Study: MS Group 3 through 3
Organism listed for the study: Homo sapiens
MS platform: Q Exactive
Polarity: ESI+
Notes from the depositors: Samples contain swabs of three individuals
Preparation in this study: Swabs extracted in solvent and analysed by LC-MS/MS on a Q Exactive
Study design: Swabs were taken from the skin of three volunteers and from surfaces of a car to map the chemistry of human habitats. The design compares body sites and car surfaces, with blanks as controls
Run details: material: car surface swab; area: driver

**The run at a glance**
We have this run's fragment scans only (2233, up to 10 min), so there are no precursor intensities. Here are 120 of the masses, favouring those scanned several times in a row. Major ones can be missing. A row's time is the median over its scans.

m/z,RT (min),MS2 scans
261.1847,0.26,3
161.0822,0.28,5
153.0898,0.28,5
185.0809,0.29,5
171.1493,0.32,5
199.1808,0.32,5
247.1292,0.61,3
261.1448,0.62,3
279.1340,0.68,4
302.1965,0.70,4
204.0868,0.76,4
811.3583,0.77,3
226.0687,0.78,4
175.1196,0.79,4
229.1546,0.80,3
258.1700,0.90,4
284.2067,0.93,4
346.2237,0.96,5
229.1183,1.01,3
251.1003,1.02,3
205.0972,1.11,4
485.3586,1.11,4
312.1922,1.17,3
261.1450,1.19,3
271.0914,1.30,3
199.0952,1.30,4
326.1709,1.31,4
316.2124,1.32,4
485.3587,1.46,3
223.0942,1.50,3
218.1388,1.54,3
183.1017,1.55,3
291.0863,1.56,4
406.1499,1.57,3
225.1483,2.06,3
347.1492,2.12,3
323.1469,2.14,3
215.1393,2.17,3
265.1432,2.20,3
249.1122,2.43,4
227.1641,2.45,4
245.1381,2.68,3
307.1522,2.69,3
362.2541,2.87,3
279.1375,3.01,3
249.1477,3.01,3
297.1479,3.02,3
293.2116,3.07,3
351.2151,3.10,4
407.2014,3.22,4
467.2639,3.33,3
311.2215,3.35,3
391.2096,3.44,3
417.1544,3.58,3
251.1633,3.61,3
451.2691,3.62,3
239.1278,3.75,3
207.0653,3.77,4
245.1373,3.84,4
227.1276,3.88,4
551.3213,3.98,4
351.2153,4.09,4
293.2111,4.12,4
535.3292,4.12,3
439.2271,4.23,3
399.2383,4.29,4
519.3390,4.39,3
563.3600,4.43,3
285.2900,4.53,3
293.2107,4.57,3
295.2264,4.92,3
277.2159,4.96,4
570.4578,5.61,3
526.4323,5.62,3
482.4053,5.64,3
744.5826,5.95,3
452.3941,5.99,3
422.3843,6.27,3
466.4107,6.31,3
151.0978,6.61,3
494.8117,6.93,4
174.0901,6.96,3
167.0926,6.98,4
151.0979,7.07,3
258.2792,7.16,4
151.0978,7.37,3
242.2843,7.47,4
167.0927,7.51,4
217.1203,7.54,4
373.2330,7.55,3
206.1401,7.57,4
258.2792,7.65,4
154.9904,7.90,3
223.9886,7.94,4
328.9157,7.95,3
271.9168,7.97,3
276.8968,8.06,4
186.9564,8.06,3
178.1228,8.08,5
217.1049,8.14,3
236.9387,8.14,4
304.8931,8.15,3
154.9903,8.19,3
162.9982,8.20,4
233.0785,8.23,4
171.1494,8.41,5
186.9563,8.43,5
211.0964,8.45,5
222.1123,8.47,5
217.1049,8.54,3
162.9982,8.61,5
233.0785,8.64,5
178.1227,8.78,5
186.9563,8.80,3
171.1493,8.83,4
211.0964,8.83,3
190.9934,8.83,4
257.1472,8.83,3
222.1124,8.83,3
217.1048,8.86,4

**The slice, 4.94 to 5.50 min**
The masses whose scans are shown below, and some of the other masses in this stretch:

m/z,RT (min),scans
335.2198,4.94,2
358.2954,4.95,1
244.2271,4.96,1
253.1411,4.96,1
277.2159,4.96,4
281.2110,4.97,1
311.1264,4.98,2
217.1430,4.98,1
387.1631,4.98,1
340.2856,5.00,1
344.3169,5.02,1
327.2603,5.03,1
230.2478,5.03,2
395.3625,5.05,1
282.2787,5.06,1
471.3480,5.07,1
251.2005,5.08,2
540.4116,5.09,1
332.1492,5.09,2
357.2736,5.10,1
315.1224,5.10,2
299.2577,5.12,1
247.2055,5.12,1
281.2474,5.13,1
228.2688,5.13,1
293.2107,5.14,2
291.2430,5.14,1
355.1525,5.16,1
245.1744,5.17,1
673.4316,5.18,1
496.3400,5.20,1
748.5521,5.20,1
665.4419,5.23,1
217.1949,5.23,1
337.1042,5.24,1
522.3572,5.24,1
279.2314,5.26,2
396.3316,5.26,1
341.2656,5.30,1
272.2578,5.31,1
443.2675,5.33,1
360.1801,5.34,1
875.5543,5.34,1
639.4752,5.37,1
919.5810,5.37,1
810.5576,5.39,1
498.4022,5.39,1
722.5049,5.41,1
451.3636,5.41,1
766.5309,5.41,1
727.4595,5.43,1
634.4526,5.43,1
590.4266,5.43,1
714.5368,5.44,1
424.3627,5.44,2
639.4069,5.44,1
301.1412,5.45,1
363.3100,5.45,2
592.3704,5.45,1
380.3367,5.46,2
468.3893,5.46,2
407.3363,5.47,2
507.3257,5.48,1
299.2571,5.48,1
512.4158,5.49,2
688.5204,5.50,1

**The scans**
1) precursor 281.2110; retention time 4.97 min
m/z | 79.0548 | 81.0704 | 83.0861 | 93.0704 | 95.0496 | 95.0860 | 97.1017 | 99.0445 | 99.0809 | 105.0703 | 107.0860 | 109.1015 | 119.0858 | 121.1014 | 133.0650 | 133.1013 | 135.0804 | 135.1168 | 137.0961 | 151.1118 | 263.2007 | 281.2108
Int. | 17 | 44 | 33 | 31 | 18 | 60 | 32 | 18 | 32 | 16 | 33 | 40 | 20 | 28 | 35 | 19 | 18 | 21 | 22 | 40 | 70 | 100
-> Level 3: related to the [M+H]+ ion of 8-[3-oxo-2-[(E)-pent-2-enyl]cyclopenten-1-yl]octanoic acid, CCC=CCC1=C(CCCCCCCC(=O)O)CCC1=O, with -C (-12.0000 Da). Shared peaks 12, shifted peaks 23. So [M+H]+ of C17H28O3. The link is tentative.
Fragment ions: 79.0548 C6H7+; 81.0704 C6H9+; 83.0861 C6H11+; 93.0704 C7H9+; 95.0496 C6H7O+; 95.0860 C7H11+; 97.1017 C7H13+; 105.0703 C8H9+; 107.0860 C8H11+; 109.1015 C8H13+; 119.0858 C9H11+; 121.1014 C9H13+; 133.0650 C9H9O+; 133.1013 C10H13+; 135.0804 C9H11O+; 135.1168 C10H15+; 137.0961 C9H13O+; 151.1118 C10H15O+; 263.2007 C17H27O2+; 281.2108 C17H29O3+ precursor

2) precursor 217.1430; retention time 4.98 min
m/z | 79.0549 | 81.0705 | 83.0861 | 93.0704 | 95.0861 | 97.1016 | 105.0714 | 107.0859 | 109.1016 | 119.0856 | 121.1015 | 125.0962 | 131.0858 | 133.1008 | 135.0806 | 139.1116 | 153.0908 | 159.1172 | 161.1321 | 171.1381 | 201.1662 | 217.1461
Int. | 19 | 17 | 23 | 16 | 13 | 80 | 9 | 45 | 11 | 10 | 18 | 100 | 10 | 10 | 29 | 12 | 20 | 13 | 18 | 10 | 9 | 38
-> Ion formula C11H21O4+; adduct and structure open.
Fragment ions: 79.0549 C6H7+; 81.0705 C6H9+; 83.0861 C6H11+; 93.0704 C7H9+; 95.0861 C7H11+; 97.1016 C7H13+; 107.0859 C8H11+; 109.1016 C8H13+; 119.0856 C9H11+; 121.1015 C9H13+; 131.0858 C10H11+; 133.1008 C10H13+; 135.0806 C9H11O+; 139.1116 C9H15O+; 153.0908 C9H13O2+; 171.1381 C10H19O2+; 217.1461 C11H21O4+ precursor

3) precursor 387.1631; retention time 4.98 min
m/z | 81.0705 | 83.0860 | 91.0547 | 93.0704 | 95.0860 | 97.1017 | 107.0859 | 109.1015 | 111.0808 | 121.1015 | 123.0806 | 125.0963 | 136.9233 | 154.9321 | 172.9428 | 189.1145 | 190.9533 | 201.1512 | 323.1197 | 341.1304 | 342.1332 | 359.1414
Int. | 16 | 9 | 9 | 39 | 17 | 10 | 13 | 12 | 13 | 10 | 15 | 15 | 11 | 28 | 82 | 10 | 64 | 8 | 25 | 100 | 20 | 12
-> Fragments with one fitting formula: 121.1015 C9H13+, 111.0808 C7H11O+, 109.1015 C8H13+, 107.0859 C8H11+, 97.1017 C7H13+, 95.0860 C7H11+, 93.0704 C7H9+, 91.0547 C7H7+, 83.0860 C6H11+, 81.0705 C6H9+.

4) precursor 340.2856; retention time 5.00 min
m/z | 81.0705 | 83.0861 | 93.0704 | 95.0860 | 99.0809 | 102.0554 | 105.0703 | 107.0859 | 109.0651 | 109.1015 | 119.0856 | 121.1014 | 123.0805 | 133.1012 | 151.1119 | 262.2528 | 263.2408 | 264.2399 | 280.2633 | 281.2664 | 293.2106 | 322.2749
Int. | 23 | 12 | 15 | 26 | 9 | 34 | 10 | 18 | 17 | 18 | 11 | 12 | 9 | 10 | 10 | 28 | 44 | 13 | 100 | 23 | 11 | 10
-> Ion formula C20H38NO3+; adduct and structure open.
Fragment ions: 81.0705 C6H9+; 83.0861 C6H11+; 93.0704 C7H9+; 95.0860 C7H11+; 99.0809 C6H11O+; 102.0554 C4H8NO2+; 105.0703 C8H9+; 107.0859 C8H11+; 109.0651 C7H9O+; 109.1015 C8H13+; 119.0856 C9H11+; 121.1014 C9H13+; 133.1012 C10H13+; 151.1119 C10H15O+; 262.2528 C18H32N+; 280.2633 C18H34NO+; 322.2749 C20H36NO2+

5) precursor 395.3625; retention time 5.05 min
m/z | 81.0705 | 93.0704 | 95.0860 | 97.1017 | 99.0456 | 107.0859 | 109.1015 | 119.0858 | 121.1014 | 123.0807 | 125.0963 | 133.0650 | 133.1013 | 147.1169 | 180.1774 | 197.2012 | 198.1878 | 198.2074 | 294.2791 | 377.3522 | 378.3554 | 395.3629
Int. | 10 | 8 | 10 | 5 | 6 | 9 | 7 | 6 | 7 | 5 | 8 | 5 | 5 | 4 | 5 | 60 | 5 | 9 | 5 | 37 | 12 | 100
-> Best ion formula, uncertain: C24H47N2O2+.
Fragment ions: 81.0705 C6H9+; 93.0704 C7H9+; 95.0860 C7H11+; 97.1017 C7H13+; 107.0859 C8H11+; 109.1015 C8H13+; 119.0858 C9H11+; 121.1014 C9H13+; 133.0650 C9H9O+; 133.1013 C10H13+; 147.1169 C11H15+; 197.2012 C12H25N2+; 294.2791 C19H36NO+; 377.3522 C24H45N2O+; 395.3629 C24H47N2O2+ precursor

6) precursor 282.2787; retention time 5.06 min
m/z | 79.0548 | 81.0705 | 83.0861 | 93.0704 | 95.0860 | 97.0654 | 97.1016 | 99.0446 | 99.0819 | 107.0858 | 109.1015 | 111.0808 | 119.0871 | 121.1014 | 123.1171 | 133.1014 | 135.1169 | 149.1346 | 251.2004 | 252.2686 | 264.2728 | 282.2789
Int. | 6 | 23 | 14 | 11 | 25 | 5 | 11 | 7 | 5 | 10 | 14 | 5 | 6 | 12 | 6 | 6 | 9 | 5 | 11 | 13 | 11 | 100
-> Ion formula C18H36NO+; adduct and structure open.
Fragment ions: 79.0548 C6H7+; 81.0705 C6H9+; 83.0861 C6H11+; 93.0704 C7H9+; 95.0860 C7H11+; 97.0654 C6H9O+; 97.1016 C7H13+; 107.0858 C8H11+; 109.1015 C8H13+; 111.0808 C7H11O+; 121.1014 C9H13+; 123.1171 C9H15+; 133.1014 C10H13+; 135.1169 C10H15+; 252.2686 C17H34N+; 282.2789 C18H36NO+ precursor

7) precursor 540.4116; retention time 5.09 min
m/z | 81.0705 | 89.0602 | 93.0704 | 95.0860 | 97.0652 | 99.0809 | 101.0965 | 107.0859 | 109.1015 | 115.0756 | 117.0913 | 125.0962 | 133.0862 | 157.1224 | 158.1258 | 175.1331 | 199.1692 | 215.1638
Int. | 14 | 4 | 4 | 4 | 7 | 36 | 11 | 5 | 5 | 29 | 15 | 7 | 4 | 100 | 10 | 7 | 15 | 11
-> C27H58NO9+; most likely C27H54O9 as [M+NH4]+. No structure assigned. Class: Organooxygen compounds.
Chance of each structure for C27H54O9 [M+NH4]+: C=CCOCC(C)OCC(C)OCC(C)OCC(C)OCC(C)OCC(C)OCC(C)OCC(C)O (in silico) 20%; none of these 80%
Fragment ions: 81.0705 C6H9+; 89.0602 C4H9O2+; 93.0704 C7H9+; 95.0860 C7H11+; 97.0652 C6H9O+; 99.0809 C6H11O+; 101.0965 C6H13O+; 107.0859 C8H11+; 109.1015 C8H13+; 115.0756 C6H11O2+; 117.0913 C6H13O2+; 133.0862 C6H13O3+; 157.1224 C9H17O2+; 175.1331 C9H19O3+; 199.1692 C12H23O2+; 215.1638 C12H23O3+

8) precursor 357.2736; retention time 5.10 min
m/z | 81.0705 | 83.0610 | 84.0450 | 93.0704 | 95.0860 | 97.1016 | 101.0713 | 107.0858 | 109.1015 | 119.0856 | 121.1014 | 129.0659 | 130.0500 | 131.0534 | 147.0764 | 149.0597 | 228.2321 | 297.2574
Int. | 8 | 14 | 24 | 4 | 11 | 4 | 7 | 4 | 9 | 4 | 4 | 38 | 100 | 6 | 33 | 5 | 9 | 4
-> Neutral formula C19H36N2O4 ([M+H]+); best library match Gln-C14:0, SMILES CCCCCCCCCCCCCC(=O)NC(CCC(N)=O)C(=O)O. Chain isomers are possible.
Fragment ions: 81.0705 C6H9+; 83.0610 C4H7N2+; 84.0450 C4H6NO+; 93.0704 C7H9+; 95.0860 C7H11+; 97.1016 C7H13+; 101.0713 C4H9N2O+; 107.0858 C8H11+; 109.1015 C8H13+; 121.1014 C9H13+; 129.0659 C5H9N2O2+; 130.0500 C5H8NO3+; 147.0764 C5H11N2O3+; 149.0597 C9H9O2+; 228.2321 C14H30NO+

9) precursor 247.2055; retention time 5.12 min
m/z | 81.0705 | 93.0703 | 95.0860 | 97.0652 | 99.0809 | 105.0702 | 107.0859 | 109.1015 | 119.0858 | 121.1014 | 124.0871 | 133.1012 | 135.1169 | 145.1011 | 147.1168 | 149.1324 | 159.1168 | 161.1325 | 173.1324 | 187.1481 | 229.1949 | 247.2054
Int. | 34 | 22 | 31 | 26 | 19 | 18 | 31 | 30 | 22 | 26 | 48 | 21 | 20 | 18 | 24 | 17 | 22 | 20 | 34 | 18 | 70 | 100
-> Ion formula C17H27O+; adduct and structure open.
Fragment ions: 81.0705 C6H9+; 93.0703 C7H9+; 95.0860 C7H11+; 97.0652 C6H9O+; 99.0809 C6H11O+; 105.0702 C8H9+; 107.0859 C8H11+; 109.1015 C8H13+; 119.0858 C9H11+; 121.1014 C9H13+; 133.1012 C10H13+; 135.1169 C10H15+; 145.1011 C11H13+; 147.1168 C11H15+; 149.1324 C11H17+; 159.1168 C12H15+; 161.1325 C12H17+; 173.1324 C13H17+; 187.1481 C14H19+; 229.1949 C17H25+; 247.2054 C17H27O+ precursor

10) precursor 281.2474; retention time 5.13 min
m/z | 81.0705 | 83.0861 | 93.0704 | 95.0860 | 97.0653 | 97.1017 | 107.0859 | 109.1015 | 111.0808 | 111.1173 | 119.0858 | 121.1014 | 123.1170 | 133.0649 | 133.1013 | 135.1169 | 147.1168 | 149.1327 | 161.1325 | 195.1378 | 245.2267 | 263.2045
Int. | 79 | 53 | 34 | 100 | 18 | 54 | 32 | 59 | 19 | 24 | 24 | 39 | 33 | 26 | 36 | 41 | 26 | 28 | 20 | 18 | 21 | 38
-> Ion formula C18H33O2+; adduct and structure open.
Fragment ions: 81.0705 C6H9+; 83.0861 C6H11+; 93.0704 C7H9+; 95.0860 C7H11+; 97.0653 C6H9O+; 97.1017 C7H13+; 107.0859 C8H11+; 109.1015 C8H13+; 111.0808 C7H11O+; 111.1173 C8H15+; 119.0858 C9H11+; 121.1014 C9H13+; 123.1170 C9H15+; 133.1013 C10H13+; 135.1169 C10H15+; 147.1168 C11H15+; 149.1327 C11H17+; 195.1378 C12H19O2+; 245.2267 C18H29+

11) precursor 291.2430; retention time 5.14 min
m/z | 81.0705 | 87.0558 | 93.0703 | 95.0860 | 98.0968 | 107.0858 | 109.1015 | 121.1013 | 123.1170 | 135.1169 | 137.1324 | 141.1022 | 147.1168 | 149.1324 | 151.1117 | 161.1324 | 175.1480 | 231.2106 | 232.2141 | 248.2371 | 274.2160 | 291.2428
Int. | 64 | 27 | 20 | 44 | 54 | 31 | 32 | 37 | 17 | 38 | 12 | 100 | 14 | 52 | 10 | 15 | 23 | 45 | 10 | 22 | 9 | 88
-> Best ion formula, uncertain: C18H31N2O+.
Fragment ions: 81.0705 C6H9+; 87.0558 C3H7N2O+; 93.0703 C7H9+; 95.0860 C7H11+; 98.0968 C6H12N+; 107.0858 C8H11+; 109.1015 C8H13+; 121.1013 C9H13+; 123.1170 C9H15+; 135.1169 C10H15+; 137.1324 C10H17+; 141.1022 C7H13N2O+; 147.1168 C11H15+; 149.1324 C11H17+; 151.1117 C10H15O+; 161.1324 C12H17+; 175.1480 C13H19+; 231.2106 C17H27+; 248.2371 C17H30N+; 274.2160 C18H28NO+; 291.2428 C18H31N2O+ precursor

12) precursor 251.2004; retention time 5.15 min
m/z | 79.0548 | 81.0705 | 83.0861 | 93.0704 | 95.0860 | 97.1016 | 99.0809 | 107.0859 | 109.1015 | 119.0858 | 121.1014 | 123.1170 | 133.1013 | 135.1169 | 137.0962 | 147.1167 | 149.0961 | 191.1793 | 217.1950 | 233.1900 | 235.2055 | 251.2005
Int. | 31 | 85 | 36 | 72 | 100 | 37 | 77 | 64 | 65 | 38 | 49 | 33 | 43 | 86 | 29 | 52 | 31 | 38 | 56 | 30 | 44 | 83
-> Ion formula C16H27O2+; adduct and structure open.
Fragment ions: 79.0548 C6H7+; 81.0705 C6H9+; 83.0861 C6H11+; 93.0704 C7H9+; 95.0860 C7H11+; 97.1016 C7H13+; 99.0809 C6H11O+; 107.0859 C8H11+; 109.1015 C8H13+; 119.0858 C9H11+; 121.1014 C9H13+; 123.1170 C9H15+; 133.1013 C10H13+; 135.1169 C10H15+; 137.0962 C9H13O+; 147.1167 C11H15+; 149.0961 C10H13O+; 191.1793 C14H23+; 233.1900 C16H25O+; 251.2005 C16H27O2+ precursor

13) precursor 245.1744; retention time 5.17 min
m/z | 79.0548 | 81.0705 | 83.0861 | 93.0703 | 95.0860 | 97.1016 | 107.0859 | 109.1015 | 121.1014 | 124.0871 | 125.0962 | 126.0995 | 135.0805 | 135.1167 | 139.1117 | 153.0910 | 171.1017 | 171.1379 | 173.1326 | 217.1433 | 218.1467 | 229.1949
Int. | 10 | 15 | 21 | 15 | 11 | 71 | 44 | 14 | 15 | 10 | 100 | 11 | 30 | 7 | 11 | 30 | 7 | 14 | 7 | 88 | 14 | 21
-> Tentative: Diethyl azelate (C13H24O4, [M+H]+), CCOC(=O)CCCCCCCC(=O)OCC, or a close isomer. (Lipids and lipid-like molecules > Fatty Acyls).
Fragment ions: 81.0705 C6H9+; 83.0861 C6H11+; 93.0703 C7H9+; 95.0860 C7H11+; 97.1016 C7H13+; 107.0859 C8H11+; 109.1015 C8H13+; 171.1017 C9H15O3+; 171.1379 C10H19O2+; 217.1433 C11H21O4+

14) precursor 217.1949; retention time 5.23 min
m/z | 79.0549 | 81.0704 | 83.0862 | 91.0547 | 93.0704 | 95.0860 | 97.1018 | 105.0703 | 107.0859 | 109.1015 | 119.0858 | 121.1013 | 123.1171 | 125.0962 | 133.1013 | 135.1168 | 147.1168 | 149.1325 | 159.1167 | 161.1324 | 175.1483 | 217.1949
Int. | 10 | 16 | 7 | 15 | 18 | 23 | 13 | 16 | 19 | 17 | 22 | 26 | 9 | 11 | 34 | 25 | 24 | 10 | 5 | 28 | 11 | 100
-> Ion formula C16H25+; adduct and structure open.
Fragment ions: 79.0549 C6H7+; 81.0704 C6H9+; 83.0862 C6H11+; 91.0547 C7H7+; 93.0704 C7H9+; 95.0860 C7H11+; 97.1018 C7H13+; 105.0703 C8H9+; 107.0859 C8H11+; 109.1015 C8H13+; 119.0858 C9H11+; 121.1013 C9H13+; 123.1171 C9H15+; 133.1013 C10H13+; 135.1168 C10H15+; 147.1168 C11H15+; 149.1325 C11H17+; 159.1167 C12H15+; 161.1324 C12H17+; 175.1483 C13H19+; 217.1949 C16H25+ precursor

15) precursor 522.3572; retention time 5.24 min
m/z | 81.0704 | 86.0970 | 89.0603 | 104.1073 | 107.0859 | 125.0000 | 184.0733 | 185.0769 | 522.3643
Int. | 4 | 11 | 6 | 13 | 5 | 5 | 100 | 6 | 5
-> Level 3: LPC 18:1 | C26H52NO7P | [M+H]+. Double-bond position and branching are not determined.
Fragment ions: 81.0704 C6H9+; 86.0970 C5H12N+; 104.1073 C5H14NO+; 107.0859 C8H11+; 125.0000 C2H6O4P+; 184.0733 C5H15NO4P+

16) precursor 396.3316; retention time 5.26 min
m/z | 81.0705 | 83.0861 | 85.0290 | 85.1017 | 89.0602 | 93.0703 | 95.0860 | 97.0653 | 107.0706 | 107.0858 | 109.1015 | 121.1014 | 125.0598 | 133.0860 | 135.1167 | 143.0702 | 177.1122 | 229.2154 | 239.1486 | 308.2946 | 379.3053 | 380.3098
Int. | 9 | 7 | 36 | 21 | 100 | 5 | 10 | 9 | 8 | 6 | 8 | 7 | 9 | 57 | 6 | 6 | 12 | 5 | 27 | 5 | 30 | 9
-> C20H46NO6+; most likely C20H42O6 as [M+NH4]+. No structure assigned.
Chance of each structure for C20H42O6 [M+NH4]+: 2-[2-[2-[2-(2-decoxyethoxy)ethoxy]ethoxy]ethoxy]ethanol, CCCCCCCCCCOCCOCCOCCOCCOCCO 52%; CCCCC(C)CCCCOCCOCCOCCOCCOCCO 6%; CCCCCCC(C)CCOCCOCCOCCOCCOCCO 5%; CC(C)CCCCCCCOCCOCCOCCOCCOCCO 4%; CCCCCC(C)CCCOCCOCCOCCOCCOCCO 4%; none of these 29%
Fragment ions: 81.0705 C6H9+; 83.0861 C6H11+; 85.0290 C4H5O2+; 85.1017 C6H13+; 89.0602 C4H9O2+; 93.0703 C7H9+; 95.0860 C7H11+; 97.0653 C6H9O+; 107.0706 C4H11O3+; 107.0858 C8H11+; 109.1015 C8H13+; 121.1014 C9H13+; 125.0598 C7H9O2+; 133.0860 C6H13O3+; 135.1167 C10H15+; 143.0702 C7H11O3+; 177.1122 C8H17O4+; 239.1486 C10H23O6+; 379.3053 C20H43O6+

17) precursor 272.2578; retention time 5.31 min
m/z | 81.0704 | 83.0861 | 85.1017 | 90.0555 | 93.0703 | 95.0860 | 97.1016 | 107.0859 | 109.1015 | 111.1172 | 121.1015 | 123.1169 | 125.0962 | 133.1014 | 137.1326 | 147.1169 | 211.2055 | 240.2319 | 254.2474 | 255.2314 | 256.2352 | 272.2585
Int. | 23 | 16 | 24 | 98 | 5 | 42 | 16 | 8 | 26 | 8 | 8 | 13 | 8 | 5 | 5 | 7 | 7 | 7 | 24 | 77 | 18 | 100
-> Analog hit: Heptadecanoyl Ethanolamide | CCCCCCCCCCCCCCCCC(=O)NCCO | [M+H]+ | delta -42.0470 | -C3H6. (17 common, 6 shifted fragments) That gives C16H33NO2 ([M+H]+). The formula is firmer than the structure.
Fragment ions: 81.0704 C6H9+; 83.0861 C6H11+; 85.1017 C6H13+; 90.0555 C3H8NO2+; 93.0703 C7H9+; 95.0860 C7H11+; 97.1016 C7H13+; 107.0859 C8H11+; 109.1015 C8H13+; 111.1172 C8H15+; 121.1015 C9H13+; 123.1169 C9H15+; 137.1326 C10H17+; 147.1169 C11H15+; 211.2055 C14H27O+; 254.2474 C16H32NO+; 255.2314 C16H31O2+; 272.2585 C16H34NO2+ precursor

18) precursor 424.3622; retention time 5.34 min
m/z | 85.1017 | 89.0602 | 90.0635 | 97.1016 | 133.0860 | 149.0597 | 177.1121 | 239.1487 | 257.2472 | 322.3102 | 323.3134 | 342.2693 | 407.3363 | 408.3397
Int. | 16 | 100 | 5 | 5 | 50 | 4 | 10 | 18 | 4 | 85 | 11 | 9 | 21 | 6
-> Ion formula C22H50NO6+; adduct and structure open. Class: Organooxygen compounds.
Fragment ions: 85.1017 C6H13+; 97.1016 C7H13+; 239.1487 C10H23O6+; 322.3102 C21H40NO+; 407.3363 C22H47O6+

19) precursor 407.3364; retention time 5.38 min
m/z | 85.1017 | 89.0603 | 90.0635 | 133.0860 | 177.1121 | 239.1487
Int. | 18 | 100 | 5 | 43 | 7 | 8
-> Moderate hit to Laureth-5, CCCCCCCCCCCCOCCOCCOCCOCCOCCO; C22H46O6 as [M+H]+. The formula is firmer than the structure. Branching and double-bond position are not determined by this spectrum.
Fragment ions: 85.1017 C6H13+; 239.1487 C10H23O6+

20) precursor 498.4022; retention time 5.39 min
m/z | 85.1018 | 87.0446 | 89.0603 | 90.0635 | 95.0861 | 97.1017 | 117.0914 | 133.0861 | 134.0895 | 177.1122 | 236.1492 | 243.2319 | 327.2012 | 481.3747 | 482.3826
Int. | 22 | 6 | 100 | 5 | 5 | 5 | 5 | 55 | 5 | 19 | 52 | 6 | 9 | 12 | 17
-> Ion formula C25H56NO8+; adduct and structure open. Class: Organooxygen compounds.
Fragment ions: 85.1018 C6H13+; 87.0446 C4H7O2+; 89.0603 C4H9O2+; 95.0861 C7H11+; 97.1017 C7H13+; 117.0914 C6H13O2+; 133.0861 C6H13O3+; 177.1122 C8H17O4+; 236.1492 C10H22NO5+; 243.2319 C15H31O2+; 327.2012 C14H31O8+; 481.3747 C25H53O8+

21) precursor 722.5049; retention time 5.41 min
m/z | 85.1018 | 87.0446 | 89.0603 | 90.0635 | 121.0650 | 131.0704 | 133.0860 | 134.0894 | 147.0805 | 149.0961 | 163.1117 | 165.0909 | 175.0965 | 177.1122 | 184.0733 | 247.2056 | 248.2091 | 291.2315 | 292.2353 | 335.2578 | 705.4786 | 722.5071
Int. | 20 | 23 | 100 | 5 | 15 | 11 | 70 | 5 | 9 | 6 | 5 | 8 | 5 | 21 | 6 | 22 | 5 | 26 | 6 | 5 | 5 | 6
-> Tentatively CCCCCCCCCc1ccc(OCCOCCOCCOCCOCCOCCOCCOCCOCCOCCOCCO)cc1 or a related isomer (C37H68O12, [M+NH4]+). Class: Phenol ethers.
Chance of each structure for C37H68O12 [M+NH4]+: CCCCCCCCCc1ccc(OCCOCCOCCOCCOCCOCCOCCOCCOCCOCCOCCO)cc1 34%; CCCCCCC(C)(C)c1ccc(OCCOCCOCCOCCOCCOCCOCCOCCOCCOCCOCCO)cc1 9%; CCC(C)CCC(CC)c1ccc(OCCOCCOCCOCCOCCOCCOCCOCCOCCOCCOCCO)cc1 4%; none of these 53%
Fragment ions: 85.1018 C6H13+; 87.0446 C4H7O2+; 89.0603 C4H9O2+; 121.0650 C8H9O+; 131.0704 C6H11O3+; 133.0860 C6H13O3+; 147.0805 C10H11O+; 149.0961 C10H13O+; 163.1117 C11H15O+; 165.0909 C10H13O2+; 175.0965 C8H15O4+; 177.1122 C8H17O4+; 247.2056 C17H27O+; 291.2315 C19H31O2+; 335.2578 C21H35O3+; 705.4786 C37H69O12+; 722.5071 C37H72NO12+ precursor

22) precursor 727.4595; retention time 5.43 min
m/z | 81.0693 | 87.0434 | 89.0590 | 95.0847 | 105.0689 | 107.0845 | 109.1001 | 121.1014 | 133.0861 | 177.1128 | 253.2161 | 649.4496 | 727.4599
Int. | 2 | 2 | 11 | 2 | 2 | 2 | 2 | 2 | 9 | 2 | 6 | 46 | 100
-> Comes out with scan 21, and the two masses fit one molecule, C37H68O12, as [M+NH4]+ there and [M+Na]+ here. That would make the ion C37H68NaO12+.

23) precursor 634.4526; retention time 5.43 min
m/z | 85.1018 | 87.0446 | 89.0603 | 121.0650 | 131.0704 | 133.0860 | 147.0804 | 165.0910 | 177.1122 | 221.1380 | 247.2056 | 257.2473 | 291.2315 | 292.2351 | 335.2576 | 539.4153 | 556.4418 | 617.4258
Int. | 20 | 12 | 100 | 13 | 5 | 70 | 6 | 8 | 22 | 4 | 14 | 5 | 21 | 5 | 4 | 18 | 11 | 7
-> Formula C33H60O10, ion [M+NH4]+. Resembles Nonoxynol-9 (CCCCCCCCCc1ccc(OCCOCCOCCOCCOCCOCCOCCOCCOCCO)cc1) but not peak for peak; possibly an isomer. (Phenol ethers).
Fragment ions: 85.1018 C6H13+; 87.0446 C4H7O2+; 89.0603 C4H9O2+; 121.0650 C8H9O+; 131.0704 C6H11O3+; 133.0860 C6H13O3+; 147.0804 C10H11O+; 165.0910 C10H13O2+; 177.1122 C8H17O4+; 221.1380 C10H21O5+; 247.2056 C17H27O+; 291.2315 C19H31O2+; 335.2576 C21H35O3+; 617.4258 C33H61O10+

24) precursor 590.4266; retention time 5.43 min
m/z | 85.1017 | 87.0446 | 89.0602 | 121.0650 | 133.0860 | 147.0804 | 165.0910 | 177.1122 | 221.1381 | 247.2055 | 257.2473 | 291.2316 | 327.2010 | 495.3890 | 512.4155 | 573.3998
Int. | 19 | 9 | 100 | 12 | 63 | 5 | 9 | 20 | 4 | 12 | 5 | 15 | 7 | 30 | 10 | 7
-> Tentatively CCCCCCCCCc1ccc(OCCOCCOCCOCCOCCOCCOCCOCCO)cc1 or a related isomer (C31H56O9, [M+NH4]+).
Chance of each structure for C31H56O9 [M+NH4]+: CCCCCCCCCc1ccc(OCCOCCOCCOCCOCCOCCOCCOCCO)cc1 34%; CCCCCCCCCc1ccccc1OCCOCCOCCOCCOCCOCCOCCOCCO 7%; CCCCCCC(C)(C)c1ccc(OCCOCCOCCOCCOCCOCCOCCOCCO)cc1 4%; none of these 55%
Fragment ions: 85.1017 C6H13+; 87.0446 C4H7O2+; 121.0650 C8H9O+; 147.0804 C10H11O+; 165.0910 C10H13O2+; 247.2055 C17H27O+; 257.2473 C16H33O2+; 291.2316 C19H31O2+; 327.2010 C14H31O8+; 495.3890 C26H55O8+; 573.3998 C31H57O9+

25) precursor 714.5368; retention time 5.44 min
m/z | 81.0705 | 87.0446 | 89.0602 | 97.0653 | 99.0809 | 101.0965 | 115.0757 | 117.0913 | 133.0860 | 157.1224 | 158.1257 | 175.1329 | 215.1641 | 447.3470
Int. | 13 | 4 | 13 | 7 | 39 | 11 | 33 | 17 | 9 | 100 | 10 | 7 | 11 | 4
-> Best ion formula, uncertain: C36H76NO12+.
Chance of each structure for C36H72O12 [M+NH4]+: C=CCOCC(C)OCC(C)OCC(C)OCC(C)OCC(C)OCC(C)OCC(C)OCC(C)OCC(C)OCC(C)OCC(C)O (in silico) 17%; none of these 83%
Fragment ions: 81.0705 C6H9+; 87.0446 C4H7O2+; 89.0602 C4H9O2+; 97.0653 C6H9O+; 99.0809 C6H11O+; 101.0965 C6H13O+; 115.0757 C6H11O2+; 117.0913 C6H13O2+; 133.0860 C6H13O3+; 157.1224 C9H17O2+; 175.1329 C9H19O3+; 215.1641 C12H23O3+

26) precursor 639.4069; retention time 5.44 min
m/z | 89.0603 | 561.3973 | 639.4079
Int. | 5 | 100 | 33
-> Elutes with scan 23, and the two masses fit one molecule, C33H60O10, as [M+NH4]+ there and [M+Na]+ here. That would make the ion C33H60NaO10+.

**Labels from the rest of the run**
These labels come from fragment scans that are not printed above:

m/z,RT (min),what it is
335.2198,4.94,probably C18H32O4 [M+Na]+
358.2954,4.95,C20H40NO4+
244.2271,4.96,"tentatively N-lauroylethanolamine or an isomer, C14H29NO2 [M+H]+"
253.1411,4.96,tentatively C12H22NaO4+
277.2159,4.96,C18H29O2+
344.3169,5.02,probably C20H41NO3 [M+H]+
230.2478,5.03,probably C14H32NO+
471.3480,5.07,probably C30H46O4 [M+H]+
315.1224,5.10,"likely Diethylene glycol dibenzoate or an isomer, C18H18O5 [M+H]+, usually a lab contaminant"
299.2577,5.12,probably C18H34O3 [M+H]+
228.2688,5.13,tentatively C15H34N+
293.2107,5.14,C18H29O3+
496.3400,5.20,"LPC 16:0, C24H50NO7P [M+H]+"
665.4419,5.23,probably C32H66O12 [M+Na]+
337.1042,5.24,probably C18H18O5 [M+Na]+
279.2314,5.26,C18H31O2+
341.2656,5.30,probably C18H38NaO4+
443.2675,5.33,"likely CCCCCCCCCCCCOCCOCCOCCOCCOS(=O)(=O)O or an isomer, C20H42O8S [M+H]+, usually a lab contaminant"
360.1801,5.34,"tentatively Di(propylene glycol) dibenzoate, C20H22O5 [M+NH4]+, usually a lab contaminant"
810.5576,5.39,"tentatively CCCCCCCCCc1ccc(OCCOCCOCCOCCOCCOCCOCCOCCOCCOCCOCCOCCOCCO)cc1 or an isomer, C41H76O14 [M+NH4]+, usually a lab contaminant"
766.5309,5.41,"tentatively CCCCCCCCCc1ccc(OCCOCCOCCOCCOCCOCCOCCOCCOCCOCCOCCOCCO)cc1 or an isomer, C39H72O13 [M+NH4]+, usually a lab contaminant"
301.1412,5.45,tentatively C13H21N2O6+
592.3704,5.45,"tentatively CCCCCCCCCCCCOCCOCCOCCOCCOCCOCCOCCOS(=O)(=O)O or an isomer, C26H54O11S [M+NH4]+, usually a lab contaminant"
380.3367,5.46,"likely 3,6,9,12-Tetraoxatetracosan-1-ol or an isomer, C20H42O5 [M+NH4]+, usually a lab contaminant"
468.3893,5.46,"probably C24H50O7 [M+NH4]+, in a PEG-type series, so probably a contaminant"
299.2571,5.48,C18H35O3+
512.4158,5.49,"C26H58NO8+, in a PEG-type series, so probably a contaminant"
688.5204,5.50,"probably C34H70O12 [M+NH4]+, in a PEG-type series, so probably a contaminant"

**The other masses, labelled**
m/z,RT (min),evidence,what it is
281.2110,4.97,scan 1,probably C17H28O3 [M+H]+
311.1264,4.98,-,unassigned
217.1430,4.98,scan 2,C11H21O4+
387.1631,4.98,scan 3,unassigned
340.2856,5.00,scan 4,C20H38NO3+
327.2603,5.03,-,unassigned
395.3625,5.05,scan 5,tentatively C24H47N2O2+
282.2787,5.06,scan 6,C18H36NO+
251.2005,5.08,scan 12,C16H27O2+
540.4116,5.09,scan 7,probably C27H54O9 [M+NH4]+
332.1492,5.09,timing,"probably [M+NH4]+ of the molecule that gives 315.1224 (likely Diethylene glycol dibenzoate or an isomer), usually a lab contaminant"
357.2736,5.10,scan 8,"putatively Gln-C14:0 or an isomer, C19H36N2O4 [M+H]+"
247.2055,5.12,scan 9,C17H27O+
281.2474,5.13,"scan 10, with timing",probably [M+H-H2O]+ of the molecule that gives 299.2577 (C18H34O3)
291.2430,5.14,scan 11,tentatively C18H31N2O+
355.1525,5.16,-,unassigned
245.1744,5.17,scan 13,"tentatively Diethyl azelate or an isomer, C13H24O4 [M+H]+, usually a lab contaminant"
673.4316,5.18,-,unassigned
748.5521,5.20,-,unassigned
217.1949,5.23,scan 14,C16H25+
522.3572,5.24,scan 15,"LPC 18:1, C26H52NO7P [M+H]+"
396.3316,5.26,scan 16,probably C20H42O6 [M+NH4]+
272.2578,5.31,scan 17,probably C16H33NO2 [M+H]+
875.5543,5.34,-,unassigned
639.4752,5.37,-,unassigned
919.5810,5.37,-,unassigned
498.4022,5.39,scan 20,C25H56NO8+
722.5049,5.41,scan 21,"tentatively CCCCCCCCCc1ccc(OCCOCCOCCOCCOCCOCCOCCOCCOCCOCCOCCO)cc1 or an isomer, C37H68O12 [M+NH4]+, usually a lab contaminant"
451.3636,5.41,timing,"probably [M+H]+ of the molecule that gives 468.3893 (C24H50O7), in a PEG-type series, so probably a contaminant"
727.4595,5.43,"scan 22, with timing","probably [M+Na]+ of the molecule that gives 722.5049 (C37H68O12), usually a lab contaminant"
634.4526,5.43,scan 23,"tentatively Nonoxynol-9 or an isomer, C33H60O10 [M+NH4]+, usually a lab contaminant"
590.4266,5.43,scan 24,"tentatively CCCCCCCCCc1ccc(OCCOCCOCCOCCOCCOCCOCCOCCO)cc1 or an isomer, C31H56O9 [M+NH4]+, usually a lab contaminant"
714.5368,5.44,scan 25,tentatively C36H76NO12+
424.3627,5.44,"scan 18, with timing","probably [M+NH4]+ of the molecule that gives 407.3363 (tentatively Laureth-5 or an isomer), usually a lab contaminant"
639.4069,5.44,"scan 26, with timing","probably [M+Na]+ of the molecule that gives 634.4526 (tentatively Nonoxynol-9 or an isomer), usually a lab contaminant"
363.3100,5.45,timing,"probably [M+H]+ of the molecule that gives 380.3367 (likely 3,6,9,12-Tetraoxatetracosan-1-ol or an isomer), usually a lab contaminant"
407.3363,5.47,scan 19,"tentatively Laureth-5 or an isomer, C22H46O6 [M+H]+, usually a lab contaminant"
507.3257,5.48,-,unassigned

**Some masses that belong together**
- At 5.10 min, 2 masses probably come from one molecule, likely Diethylene glycol dibenzoate or an isomer (C18H18O5), usually a lab contaminant: 315.1224 [M+H]+ and 332.1492 [M+NH4]+.
- At 5.12 min, 2 masses probably come from one molecule, C18H34O3: 299.2577 [M+H]+ and 281.2474 [M+H-H2O]+.
- At 5.41 min, 2 masses probably come from one molecule, tentatively CCCCCCCCCc1ccc(OCCOCCOCCOCCOCCOCCOCCOCCOCCOCCOCCO)cc1 or an isomer (C37H68O12), usually a lab contaminant: 722.5049 [M+NH4]+ and 727.4595 [M+Na]+.
- At 5.43 min, 2 masses probably come from one molecule, tentatively Nonoxynol-9 or an isomer (C33H60O10), usually a lab contaminant: 634.4526 [M+NH4]+ and 639.4069 [M+Na]+.
- At 5.46 min, 2 masses probably come from one molecule, likely 3,6,9,12-Tetraoxatetracosan-1-ol or an isomer (C20H42O5), usually a lab contaminant: 380.3367 [M+NH4]+ and 363.3100 [M+H]+.
- At 5.46 min, 2 masses probably come from one molecule, C24H50O7, in a PEG-type series, so probably a contaminant: 468.3893 [M+NH4]+ and 451.3636 [M+H]+.
- At 5.47 min, 2 masses probably come from one molecule, tentatively Laureth-5 or an isomer (C22H46O6), usually a lab contaminant: 407.3363 [M+H]+ and 424.3627 [M+NH4]+.